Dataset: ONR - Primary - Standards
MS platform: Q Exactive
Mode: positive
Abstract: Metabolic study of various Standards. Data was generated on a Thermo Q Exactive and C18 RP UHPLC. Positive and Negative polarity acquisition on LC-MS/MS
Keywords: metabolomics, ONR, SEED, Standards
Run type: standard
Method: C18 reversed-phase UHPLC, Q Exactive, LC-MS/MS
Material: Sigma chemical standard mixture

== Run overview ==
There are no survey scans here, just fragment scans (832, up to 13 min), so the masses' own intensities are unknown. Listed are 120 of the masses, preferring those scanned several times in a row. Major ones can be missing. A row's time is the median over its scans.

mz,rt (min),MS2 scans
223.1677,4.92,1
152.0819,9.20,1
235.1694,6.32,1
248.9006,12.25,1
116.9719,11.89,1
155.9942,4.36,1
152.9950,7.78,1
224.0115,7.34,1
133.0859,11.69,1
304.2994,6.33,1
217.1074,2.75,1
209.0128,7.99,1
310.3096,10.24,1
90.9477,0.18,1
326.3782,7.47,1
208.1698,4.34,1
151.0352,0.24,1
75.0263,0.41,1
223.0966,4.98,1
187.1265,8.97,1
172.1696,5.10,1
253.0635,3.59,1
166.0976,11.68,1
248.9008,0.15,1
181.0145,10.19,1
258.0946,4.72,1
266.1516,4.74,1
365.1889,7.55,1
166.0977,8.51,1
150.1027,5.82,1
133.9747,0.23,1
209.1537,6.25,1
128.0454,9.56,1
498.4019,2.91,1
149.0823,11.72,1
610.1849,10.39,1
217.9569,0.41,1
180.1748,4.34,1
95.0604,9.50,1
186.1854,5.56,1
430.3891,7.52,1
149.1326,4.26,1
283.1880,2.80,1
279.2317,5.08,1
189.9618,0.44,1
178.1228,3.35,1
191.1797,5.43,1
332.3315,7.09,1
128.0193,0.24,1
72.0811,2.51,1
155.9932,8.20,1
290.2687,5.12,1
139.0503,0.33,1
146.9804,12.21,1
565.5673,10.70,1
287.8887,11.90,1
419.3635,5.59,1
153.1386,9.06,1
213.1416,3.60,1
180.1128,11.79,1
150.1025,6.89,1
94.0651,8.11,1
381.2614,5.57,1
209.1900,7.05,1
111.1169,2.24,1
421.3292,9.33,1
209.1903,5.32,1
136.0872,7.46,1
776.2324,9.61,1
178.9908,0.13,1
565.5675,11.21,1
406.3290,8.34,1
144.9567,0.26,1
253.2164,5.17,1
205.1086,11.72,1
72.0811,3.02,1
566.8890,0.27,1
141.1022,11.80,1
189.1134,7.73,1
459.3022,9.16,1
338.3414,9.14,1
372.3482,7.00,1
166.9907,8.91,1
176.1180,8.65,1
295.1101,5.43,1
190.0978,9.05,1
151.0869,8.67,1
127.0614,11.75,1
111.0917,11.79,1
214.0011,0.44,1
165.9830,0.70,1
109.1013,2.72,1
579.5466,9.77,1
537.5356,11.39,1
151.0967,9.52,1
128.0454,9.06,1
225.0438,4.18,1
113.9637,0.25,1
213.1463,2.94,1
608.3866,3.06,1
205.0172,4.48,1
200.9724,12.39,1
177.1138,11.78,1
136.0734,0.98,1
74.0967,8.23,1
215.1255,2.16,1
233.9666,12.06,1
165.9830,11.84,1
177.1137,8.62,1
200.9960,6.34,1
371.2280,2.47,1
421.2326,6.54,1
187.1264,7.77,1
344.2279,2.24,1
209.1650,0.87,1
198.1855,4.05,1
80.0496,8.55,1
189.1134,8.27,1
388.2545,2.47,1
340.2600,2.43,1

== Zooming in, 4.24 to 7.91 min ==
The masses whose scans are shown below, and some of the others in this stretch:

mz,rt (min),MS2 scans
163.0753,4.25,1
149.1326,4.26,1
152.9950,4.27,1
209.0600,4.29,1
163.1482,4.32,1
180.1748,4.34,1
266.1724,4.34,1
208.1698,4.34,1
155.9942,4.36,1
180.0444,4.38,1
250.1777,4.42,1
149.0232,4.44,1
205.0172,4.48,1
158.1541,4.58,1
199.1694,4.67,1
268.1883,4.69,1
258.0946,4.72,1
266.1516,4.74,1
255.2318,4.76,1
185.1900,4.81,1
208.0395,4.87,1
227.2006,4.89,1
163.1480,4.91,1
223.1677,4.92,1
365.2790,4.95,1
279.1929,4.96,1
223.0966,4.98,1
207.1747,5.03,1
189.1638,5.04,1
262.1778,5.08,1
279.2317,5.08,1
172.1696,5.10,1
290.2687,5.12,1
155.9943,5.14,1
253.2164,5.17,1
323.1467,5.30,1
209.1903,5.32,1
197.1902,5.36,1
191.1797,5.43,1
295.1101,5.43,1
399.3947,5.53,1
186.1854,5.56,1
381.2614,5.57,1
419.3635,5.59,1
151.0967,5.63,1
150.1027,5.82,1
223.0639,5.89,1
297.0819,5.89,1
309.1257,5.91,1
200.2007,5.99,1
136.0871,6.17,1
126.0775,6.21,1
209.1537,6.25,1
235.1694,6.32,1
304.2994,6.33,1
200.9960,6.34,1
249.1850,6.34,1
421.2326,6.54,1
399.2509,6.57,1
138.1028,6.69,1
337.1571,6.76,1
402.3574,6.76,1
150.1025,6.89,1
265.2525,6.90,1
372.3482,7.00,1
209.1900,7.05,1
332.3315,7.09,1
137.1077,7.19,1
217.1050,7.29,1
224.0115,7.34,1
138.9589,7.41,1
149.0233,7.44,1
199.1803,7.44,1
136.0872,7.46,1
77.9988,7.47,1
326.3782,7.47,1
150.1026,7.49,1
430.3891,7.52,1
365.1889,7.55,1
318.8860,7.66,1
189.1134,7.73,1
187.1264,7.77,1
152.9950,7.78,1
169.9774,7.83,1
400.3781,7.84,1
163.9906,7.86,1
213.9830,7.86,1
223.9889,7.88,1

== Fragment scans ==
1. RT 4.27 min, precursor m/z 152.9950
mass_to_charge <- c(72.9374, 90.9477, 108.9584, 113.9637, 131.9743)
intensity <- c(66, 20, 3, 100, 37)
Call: Reads as inorganic or metal-containing ion.

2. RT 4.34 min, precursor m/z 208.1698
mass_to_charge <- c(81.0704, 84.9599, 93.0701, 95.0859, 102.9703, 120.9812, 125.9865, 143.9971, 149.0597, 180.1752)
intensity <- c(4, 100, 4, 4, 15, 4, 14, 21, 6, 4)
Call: The ion is C13H22NO+. This ion alone may not settle the call. Much of the strong signal is not assigned to this ion.

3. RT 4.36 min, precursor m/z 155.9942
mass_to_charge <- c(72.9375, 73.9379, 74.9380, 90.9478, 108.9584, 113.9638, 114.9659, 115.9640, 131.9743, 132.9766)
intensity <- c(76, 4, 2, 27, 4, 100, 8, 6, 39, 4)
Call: Reads as inorganic or metal-containing ion.

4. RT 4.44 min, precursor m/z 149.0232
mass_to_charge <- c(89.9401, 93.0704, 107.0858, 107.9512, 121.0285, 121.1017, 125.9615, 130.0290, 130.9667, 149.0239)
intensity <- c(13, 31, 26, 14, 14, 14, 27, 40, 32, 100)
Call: Best ion formula, uncertain: C8H5O3+.

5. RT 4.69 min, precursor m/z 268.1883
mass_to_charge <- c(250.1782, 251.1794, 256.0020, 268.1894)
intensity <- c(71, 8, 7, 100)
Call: The ion is C13H27NNaO3+.
Peak assignments: 250.1782 C13H25NNaO2+ loss of H2O; 268.1894 C13H27NNaO3+ (precursor)

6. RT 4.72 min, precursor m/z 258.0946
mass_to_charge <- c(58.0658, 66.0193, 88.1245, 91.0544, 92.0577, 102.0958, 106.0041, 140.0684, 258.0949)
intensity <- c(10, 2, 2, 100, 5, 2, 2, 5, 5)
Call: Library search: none. Candidate ion formulas, none certain: C15H16NOS+ 0.54; C9H17NNaO6+ 0.13. The first would be C15H15NOS as [M+H]+. If C15H16NOS+: peaks explained: 91.0544 C7H7+, 58.0658 C3H8N+.

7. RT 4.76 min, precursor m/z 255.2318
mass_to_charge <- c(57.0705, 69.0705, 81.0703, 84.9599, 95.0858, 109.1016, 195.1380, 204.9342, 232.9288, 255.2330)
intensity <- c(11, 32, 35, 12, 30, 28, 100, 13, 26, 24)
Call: Ion C16H31O2+, likely [M+H]+ of C16H30O2; structure open.
Peak assignments: 57.0705 C4H9+ loss of C12H22O2; 69.0705 C5H9+ loss of C11H22O2; 81.0703 C6H9+ loss of C10H22O2; 95.0858 C7H11+ loss of C9H20O2; 109.1016 C8H13+ loss of C8H18O2; 255.2330 C16H31O2+ (precursor)

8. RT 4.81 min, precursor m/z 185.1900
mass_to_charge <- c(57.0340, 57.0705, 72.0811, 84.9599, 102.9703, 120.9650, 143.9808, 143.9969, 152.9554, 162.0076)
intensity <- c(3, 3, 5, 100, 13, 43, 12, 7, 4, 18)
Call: Best ion formula, uncertain: C12H25O+. Much of the strong signal is not assigned to this ion.

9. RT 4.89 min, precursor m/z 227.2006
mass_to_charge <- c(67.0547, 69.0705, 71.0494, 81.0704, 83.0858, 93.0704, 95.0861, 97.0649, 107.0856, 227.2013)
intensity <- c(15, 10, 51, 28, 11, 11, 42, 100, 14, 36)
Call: Best ion formula, uncertain: C14H27O2+. This spectrum alone may not be enough to confirm it.
Peak assignments: 67.0547 C5H7+ loss of C9H20O2; 69.0705 C5H9+ loss of C9H18O2; 71.0494 C4H7O+ loss of C10H20O; 81.0704 C6H9+ loss of C8H18O2; 83.0858 C6H11+ loss of C8H16O2; 93.0704 C7H9+; 95.0861 C7H11+ loss of C7H16O2; 97.0649 C6H9O+ loss of C8H18O; 107.0856 C8H11+; 227.2013 C14H27O2+ (precursor)

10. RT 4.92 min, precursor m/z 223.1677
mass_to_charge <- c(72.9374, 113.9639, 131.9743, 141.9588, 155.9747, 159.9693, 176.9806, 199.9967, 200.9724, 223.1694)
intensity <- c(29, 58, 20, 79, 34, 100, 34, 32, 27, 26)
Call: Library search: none. Formula: undetermined.

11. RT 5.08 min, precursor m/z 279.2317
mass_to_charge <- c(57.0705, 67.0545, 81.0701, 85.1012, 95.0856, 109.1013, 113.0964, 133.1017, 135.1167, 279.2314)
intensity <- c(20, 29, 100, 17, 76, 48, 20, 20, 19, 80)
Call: The ion is C18H31O2+.
Peak assignments: 57.0705 C4H9+; 67.0545 C5H7+; 81.0701 C6H9+ loss of C12H22O2; 85.1012 C6H13+ loss of C12H18O2; 95.0856 C7H11+ loss of C11H20O2; 109.1013 C8H13+ loss of C10H18O2; 113.0964 C7H13O+ loss of C11H18O; 133.1017 C10H13+ loss of C8H18O2; 135.1167 C10H15+ loss of C8H16O2; 279.2314 C18H31O2+ (precursor)

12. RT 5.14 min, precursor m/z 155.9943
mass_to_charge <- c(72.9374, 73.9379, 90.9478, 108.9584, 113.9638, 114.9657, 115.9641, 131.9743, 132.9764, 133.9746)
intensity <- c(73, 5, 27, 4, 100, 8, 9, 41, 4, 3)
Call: Reads as inorganic or metal-containing ion.

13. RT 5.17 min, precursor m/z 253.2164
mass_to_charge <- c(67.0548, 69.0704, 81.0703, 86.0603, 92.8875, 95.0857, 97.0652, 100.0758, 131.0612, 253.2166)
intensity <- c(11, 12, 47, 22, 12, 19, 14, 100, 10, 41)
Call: Best ion formula, uncertain: C16H29O2+.

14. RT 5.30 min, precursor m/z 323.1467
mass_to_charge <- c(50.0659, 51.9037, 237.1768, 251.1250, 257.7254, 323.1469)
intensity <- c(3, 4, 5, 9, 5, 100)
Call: Best ion formula, uncertain: C15H24NaO6+.

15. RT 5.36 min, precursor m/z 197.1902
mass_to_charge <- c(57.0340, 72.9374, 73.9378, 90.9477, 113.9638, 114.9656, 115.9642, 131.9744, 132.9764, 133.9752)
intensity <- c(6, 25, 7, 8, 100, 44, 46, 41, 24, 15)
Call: Best ion formula, uncertain: C13H25O+. This spectrum alone may not be enough to confirm it. Much of the strong signal is not assigned to this ion.

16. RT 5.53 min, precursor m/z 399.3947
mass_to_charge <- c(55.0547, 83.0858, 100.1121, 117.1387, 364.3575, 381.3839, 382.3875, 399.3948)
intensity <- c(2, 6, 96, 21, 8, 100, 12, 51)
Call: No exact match. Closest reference: 3-hydroxyoctadecanoyl amylamine, CCCCCCCCCCCCCCCC(O)CC(=O)NCCCCC ([M+H]+ 370.3680), shifted by +29.0265 (+CH3N). That gives C24H50N2O2 ([M+H]+). Treat the relationship as a lead only.
Peak assignments: 55.0547 C4H7+; 83.0858 C6H11+; 100.1121 C6H14N+; 117.1387 C6H17N2+; 381.3839 C24H49N2O+ loss of H2O; 399.3948 C24H51N2O2+ (precursor)

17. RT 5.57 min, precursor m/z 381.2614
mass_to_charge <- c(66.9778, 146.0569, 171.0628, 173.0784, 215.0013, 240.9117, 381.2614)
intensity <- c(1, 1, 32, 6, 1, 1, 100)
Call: Best ion formula, uncertain: C20H38NaO5+.
Peak assignments: 171.0628 C6H12NaO4+; 173.0784 C6H14NaO4+; 381.2614 C20H38NaO5+ (precursor)

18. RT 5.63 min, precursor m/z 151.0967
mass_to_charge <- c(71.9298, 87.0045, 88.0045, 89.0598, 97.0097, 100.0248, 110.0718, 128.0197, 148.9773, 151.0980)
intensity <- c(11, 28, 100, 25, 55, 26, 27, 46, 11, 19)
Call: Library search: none. Formula: undetermined.

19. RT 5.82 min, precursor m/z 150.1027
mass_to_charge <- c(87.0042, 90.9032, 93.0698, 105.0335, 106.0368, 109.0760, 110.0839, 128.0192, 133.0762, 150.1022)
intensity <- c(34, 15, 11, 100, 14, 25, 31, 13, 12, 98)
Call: Best ion formula, uncertain: C8H12N3+.

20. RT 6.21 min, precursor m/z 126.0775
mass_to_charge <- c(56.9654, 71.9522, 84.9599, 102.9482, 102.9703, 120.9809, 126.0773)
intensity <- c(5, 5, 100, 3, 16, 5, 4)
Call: Reads as inorganic or metal-containing ion.

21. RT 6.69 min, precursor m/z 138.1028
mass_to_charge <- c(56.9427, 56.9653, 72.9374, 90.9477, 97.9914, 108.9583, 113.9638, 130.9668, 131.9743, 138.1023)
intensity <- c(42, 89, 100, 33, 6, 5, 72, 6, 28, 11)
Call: Reads as inorganic or metal-containing ion.

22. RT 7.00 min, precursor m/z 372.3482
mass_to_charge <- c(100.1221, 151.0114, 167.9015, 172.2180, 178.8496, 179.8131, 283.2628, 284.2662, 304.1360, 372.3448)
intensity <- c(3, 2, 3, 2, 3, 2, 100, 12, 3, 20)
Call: Best ion formula, uncertain: C22H46NO3+.
Peak assignments: 283.2628 C18H35O2+ loss of C4H11NO; 372.3448 C22H46NO3+ (precursor)

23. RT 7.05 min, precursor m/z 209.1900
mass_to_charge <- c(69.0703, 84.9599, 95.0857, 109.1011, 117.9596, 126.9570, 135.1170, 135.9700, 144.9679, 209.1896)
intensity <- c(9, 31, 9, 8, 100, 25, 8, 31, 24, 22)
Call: Best ion formula, uncertain: C14H25O+. This spectrum alone may not be enough to confirm it. Much of the strong signal is not assigned to this ion.

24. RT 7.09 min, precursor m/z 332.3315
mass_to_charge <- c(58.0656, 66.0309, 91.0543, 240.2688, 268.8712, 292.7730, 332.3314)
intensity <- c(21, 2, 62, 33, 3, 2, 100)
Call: The ion is C23H42N+. Class: Benzene and substituted derivatives.
Peak assignments: 58.0656 C3H8N+; 91.0543 C7H7+; 240.2688 C16H34N+ loss of C7H8; 332.3314 C23H42N+ (precursor)

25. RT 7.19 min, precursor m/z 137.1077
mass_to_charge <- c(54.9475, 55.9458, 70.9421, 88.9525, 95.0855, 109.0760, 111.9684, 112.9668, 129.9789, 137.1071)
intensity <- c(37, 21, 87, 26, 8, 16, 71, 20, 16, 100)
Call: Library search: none. Formula: undetermined. Mass differences fit C2H4 to 109.0760.

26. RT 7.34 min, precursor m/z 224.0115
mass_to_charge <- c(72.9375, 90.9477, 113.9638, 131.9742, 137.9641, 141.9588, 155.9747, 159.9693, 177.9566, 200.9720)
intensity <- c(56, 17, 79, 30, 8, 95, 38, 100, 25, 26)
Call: Reads as inorganic or metal-containing ion.

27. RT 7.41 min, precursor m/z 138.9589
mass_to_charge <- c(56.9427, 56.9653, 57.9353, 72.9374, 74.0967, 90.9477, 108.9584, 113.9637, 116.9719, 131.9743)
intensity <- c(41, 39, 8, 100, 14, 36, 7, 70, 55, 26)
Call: Reads as inorganic or metal-containing ion.

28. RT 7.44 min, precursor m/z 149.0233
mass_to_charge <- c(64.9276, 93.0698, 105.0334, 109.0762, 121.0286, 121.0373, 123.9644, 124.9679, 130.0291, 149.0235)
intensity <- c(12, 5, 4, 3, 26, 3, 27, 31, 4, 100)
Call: The ion is C8H5O3+.

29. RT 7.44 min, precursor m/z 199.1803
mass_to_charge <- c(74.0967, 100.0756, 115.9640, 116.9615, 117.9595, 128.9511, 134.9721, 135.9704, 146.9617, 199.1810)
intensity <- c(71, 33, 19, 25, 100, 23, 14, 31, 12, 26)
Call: Ion C11H23N2O+, likely [M+H]+ of C11H22N2O; structure open. Much of the strong signal is not assigned to this ion.

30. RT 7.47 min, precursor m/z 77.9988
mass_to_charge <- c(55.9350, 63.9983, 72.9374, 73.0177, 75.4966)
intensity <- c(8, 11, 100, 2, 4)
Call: Reads as inorganic or metal-containing ion.

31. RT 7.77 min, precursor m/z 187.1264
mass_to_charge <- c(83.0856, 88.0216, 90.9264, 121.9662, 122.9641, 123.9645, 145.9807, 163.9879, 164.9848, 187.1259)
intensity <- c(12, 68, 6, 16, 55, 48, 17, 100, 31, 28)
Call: Best ion formula, uncertain: C9H19N2S+. This spectrum alone may not be enough to confirm it. Much of the strong signal is not assigned to this ion.

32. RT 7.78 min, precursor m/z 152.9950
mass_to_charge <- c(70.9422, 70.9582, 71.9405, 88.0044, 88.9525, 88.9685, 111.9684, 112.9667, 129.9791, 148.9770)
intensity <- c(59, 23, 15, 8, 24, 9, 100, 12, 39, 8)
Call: Reads as inorganic or metal-containing ion.

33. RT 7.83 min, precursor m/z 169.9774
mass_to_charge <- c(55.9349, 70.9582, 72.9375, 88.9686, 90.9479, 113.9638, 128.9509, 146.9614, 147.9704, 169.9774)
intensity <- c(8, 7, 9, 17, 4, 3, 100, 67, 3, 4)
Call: Reads as inorganic or metal-containing ion.

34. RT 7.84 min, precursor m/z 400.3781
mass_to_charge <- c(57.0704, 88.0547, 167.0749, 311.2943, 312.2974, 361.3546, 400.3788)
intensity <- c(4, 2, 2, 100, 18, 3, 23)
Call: The ion is C24H50NO3+.
Peak assignments: 311.2943 C20H39O2+ loss of C4H11NO; 400.3788 C24H50NO3+ (precursor)
Possible structures for C24H50NO3 [M]+ (probability): 2-hydroxyethyl-dimethyl-(2-octadecanoyloxyethyl)azanium, CCCCCCCCCCCCCCCCCC(=O)OCC[N+](C)(C)CCO, p=0.42; other, p=0.58

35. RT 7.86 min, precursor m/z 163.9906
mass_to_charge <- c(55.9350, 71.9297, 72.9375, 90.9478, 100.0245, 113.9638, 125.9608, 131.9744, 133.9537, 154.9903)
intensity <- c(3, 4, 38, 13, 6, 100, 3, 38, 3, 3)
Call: Reads as inorganic or metal-containing ion.

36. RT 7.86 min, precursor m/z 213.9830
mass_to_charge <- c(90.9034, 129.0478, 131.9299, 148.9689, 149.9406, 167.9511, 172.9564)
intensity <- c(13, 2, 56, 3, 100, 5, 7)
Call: Reads as inorganic or metal-containing ion.

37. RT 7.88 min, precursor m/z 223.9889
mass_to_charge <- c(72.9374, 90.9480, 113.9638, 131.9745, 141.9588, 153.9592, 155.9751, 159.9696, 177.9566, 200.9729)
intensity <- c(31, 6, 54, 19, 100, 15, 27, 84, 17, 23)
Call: Reads as inorganic or metal-containing ion.

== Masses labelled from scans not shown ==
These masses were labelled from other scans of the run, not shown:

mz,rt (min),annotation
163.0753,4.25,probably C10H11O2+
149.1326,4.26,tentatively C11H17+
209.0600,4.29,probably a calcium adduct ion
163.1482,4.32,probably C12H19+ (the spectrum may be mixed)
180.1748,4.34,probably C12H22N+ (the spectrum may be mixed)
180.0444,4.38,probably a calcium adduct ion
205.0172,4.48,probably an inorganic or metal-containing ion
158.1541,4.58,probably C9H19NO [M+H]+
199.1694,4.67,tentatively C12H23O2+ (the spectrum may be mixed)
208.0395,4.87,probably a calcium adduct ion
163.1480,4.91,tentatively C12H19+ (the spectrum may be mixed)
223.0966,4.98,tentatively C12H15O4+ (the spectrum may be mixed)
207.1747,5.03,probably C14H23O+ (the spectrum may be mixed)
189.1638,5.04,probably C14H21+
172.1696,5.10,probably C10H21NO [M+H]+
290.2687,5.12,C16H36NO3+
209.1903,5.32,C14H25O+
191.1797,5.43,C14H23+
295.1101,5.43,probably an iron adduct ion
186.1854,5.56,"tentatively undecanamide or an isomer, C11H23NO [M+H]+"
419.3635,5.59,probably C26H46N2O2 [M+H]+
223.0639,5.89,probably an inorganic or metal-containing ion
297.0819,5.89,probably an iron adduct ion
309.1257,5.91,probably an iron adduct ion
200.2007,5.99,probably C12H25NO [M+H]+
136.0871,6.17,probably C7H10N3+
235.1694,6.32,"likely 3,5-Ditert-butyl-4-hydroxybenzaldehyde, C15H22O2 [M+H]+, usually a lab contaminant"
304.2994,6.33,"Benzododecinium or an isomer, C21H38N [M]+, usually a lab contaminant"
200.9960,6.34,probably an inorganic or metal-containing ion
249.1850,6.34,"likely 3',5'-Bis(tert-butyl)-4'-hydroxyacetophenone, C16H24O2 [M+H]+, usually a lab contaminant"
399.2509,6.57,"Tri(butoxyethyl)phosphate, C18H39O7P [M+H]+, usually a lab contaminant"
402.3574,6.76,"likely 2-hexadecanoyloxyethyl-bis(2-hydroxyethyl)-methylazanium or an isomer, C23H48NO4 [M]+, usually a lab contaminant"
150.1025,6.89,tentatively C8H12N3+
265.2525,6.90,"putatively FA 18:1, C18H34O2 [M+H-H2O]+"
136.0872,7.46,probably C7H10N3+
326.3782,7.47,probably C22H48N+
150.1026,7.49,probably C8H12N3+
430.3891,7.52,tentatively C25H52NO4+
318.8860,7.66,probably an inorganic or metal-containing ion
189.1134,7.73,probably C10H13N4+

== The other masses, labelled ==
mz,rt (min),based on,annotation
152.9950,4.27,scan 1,probably an inorganic or metal-containing ion
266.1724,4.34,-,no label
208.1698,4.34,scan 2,probably C13H22NO+ (the spectrum may be mixed)
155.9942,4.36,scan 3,probably an inorganic or metal-containing ion
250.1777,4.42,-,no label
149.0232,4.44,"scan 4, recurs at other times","tentatively C8H5O3+ (perhaps background, or a peak's tail)"
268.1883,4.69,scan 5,C13H27NNaO3+
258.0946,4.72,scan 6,no label
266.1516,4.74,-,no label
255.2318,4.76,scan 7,probably C16H30O2 [M+H]+
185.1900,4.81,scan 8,tentatively C12H25O+ (the spectrum may be mixed)
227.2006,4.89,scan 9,tentatively C14H27O2+
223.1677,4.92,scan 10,no label
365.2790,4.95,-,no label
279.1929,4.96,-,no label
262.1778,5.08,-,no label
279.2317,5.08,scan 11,C18H31O2+
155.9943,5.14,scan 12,probably an inorganic or metal-containing ion
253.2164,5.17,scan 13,tentatively C16H29O2+
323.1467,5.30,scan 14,tentatively C15H24NaO6+
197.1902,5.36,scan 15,tentatively C13H25O+ (the spectrum may be mixed)
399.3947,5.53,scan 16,probably C24H50N2O2 [M+H]+
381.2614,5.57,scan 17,tentatively C20H38NaO5+
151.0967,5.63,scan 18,no label
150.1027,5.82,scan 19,tentatively C8H12N3+
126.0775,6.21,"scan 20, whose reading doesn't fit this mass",no label
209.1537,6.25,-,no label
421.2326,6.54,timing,"probably [M+Na]+ of the molecule that gives 399.2509 (Tri(butoxyethyl)phosphate), usually a lab contaminant"
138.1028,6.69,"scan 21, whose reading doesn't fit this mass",no label
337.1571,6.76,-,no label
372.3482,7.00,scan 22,tentatively C22H46NO3+
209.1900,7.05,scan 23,tentatively C14H25O+ (the spectrum may be mixed)
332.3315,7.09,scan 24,C23H42N+
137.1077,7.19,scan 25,no label
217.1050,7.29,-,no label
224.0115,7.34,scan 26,probably an inorganic or metal-containing ion
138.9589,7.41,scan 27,probably an inorganic or metal-containing ion
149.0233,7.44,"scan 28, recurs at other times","probably C8H5O3+ (perhaps background, or a peak's tail)"
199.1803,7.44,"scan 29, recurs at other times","probably C11H22N2O [M+H]+ (the spectrum may be mixed) (perhaps background, or a peak's tail)"
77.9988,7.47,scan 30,probably an inorganic or metal-containing ion
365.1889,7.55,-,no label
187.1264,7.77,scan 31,tentatively C9H19N2S+ (the spectrum may be mixed)
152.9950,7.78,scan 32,probably an inorganic or metal-containing ion
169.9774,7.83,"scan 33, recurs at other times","probably an inorganic or metal-containing ion (perhaps background, or a peak's tail)"
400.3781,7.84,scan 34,C24H50NO3+
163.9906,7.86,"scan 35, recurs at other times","probably an inorganic or metal-containing ion (perhaps background, or a peak's tail)"
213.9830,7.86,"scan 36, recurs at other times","probably an inorganic or metal-containing ion (perhaps background, or a peak's tail)"
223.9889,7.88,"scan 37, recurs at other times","probably an inorganic or metal-containing ion (perhaps background, or a peak's tail)"

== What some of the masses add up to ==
- At 6.57 min, 2 masses probably come from one molecule, Tri(butoxyethyl)phosphate (C18H39O7P), usually a lab contaminant: 399.2509 [M+H]+ and 421.2326 [M+Na]+.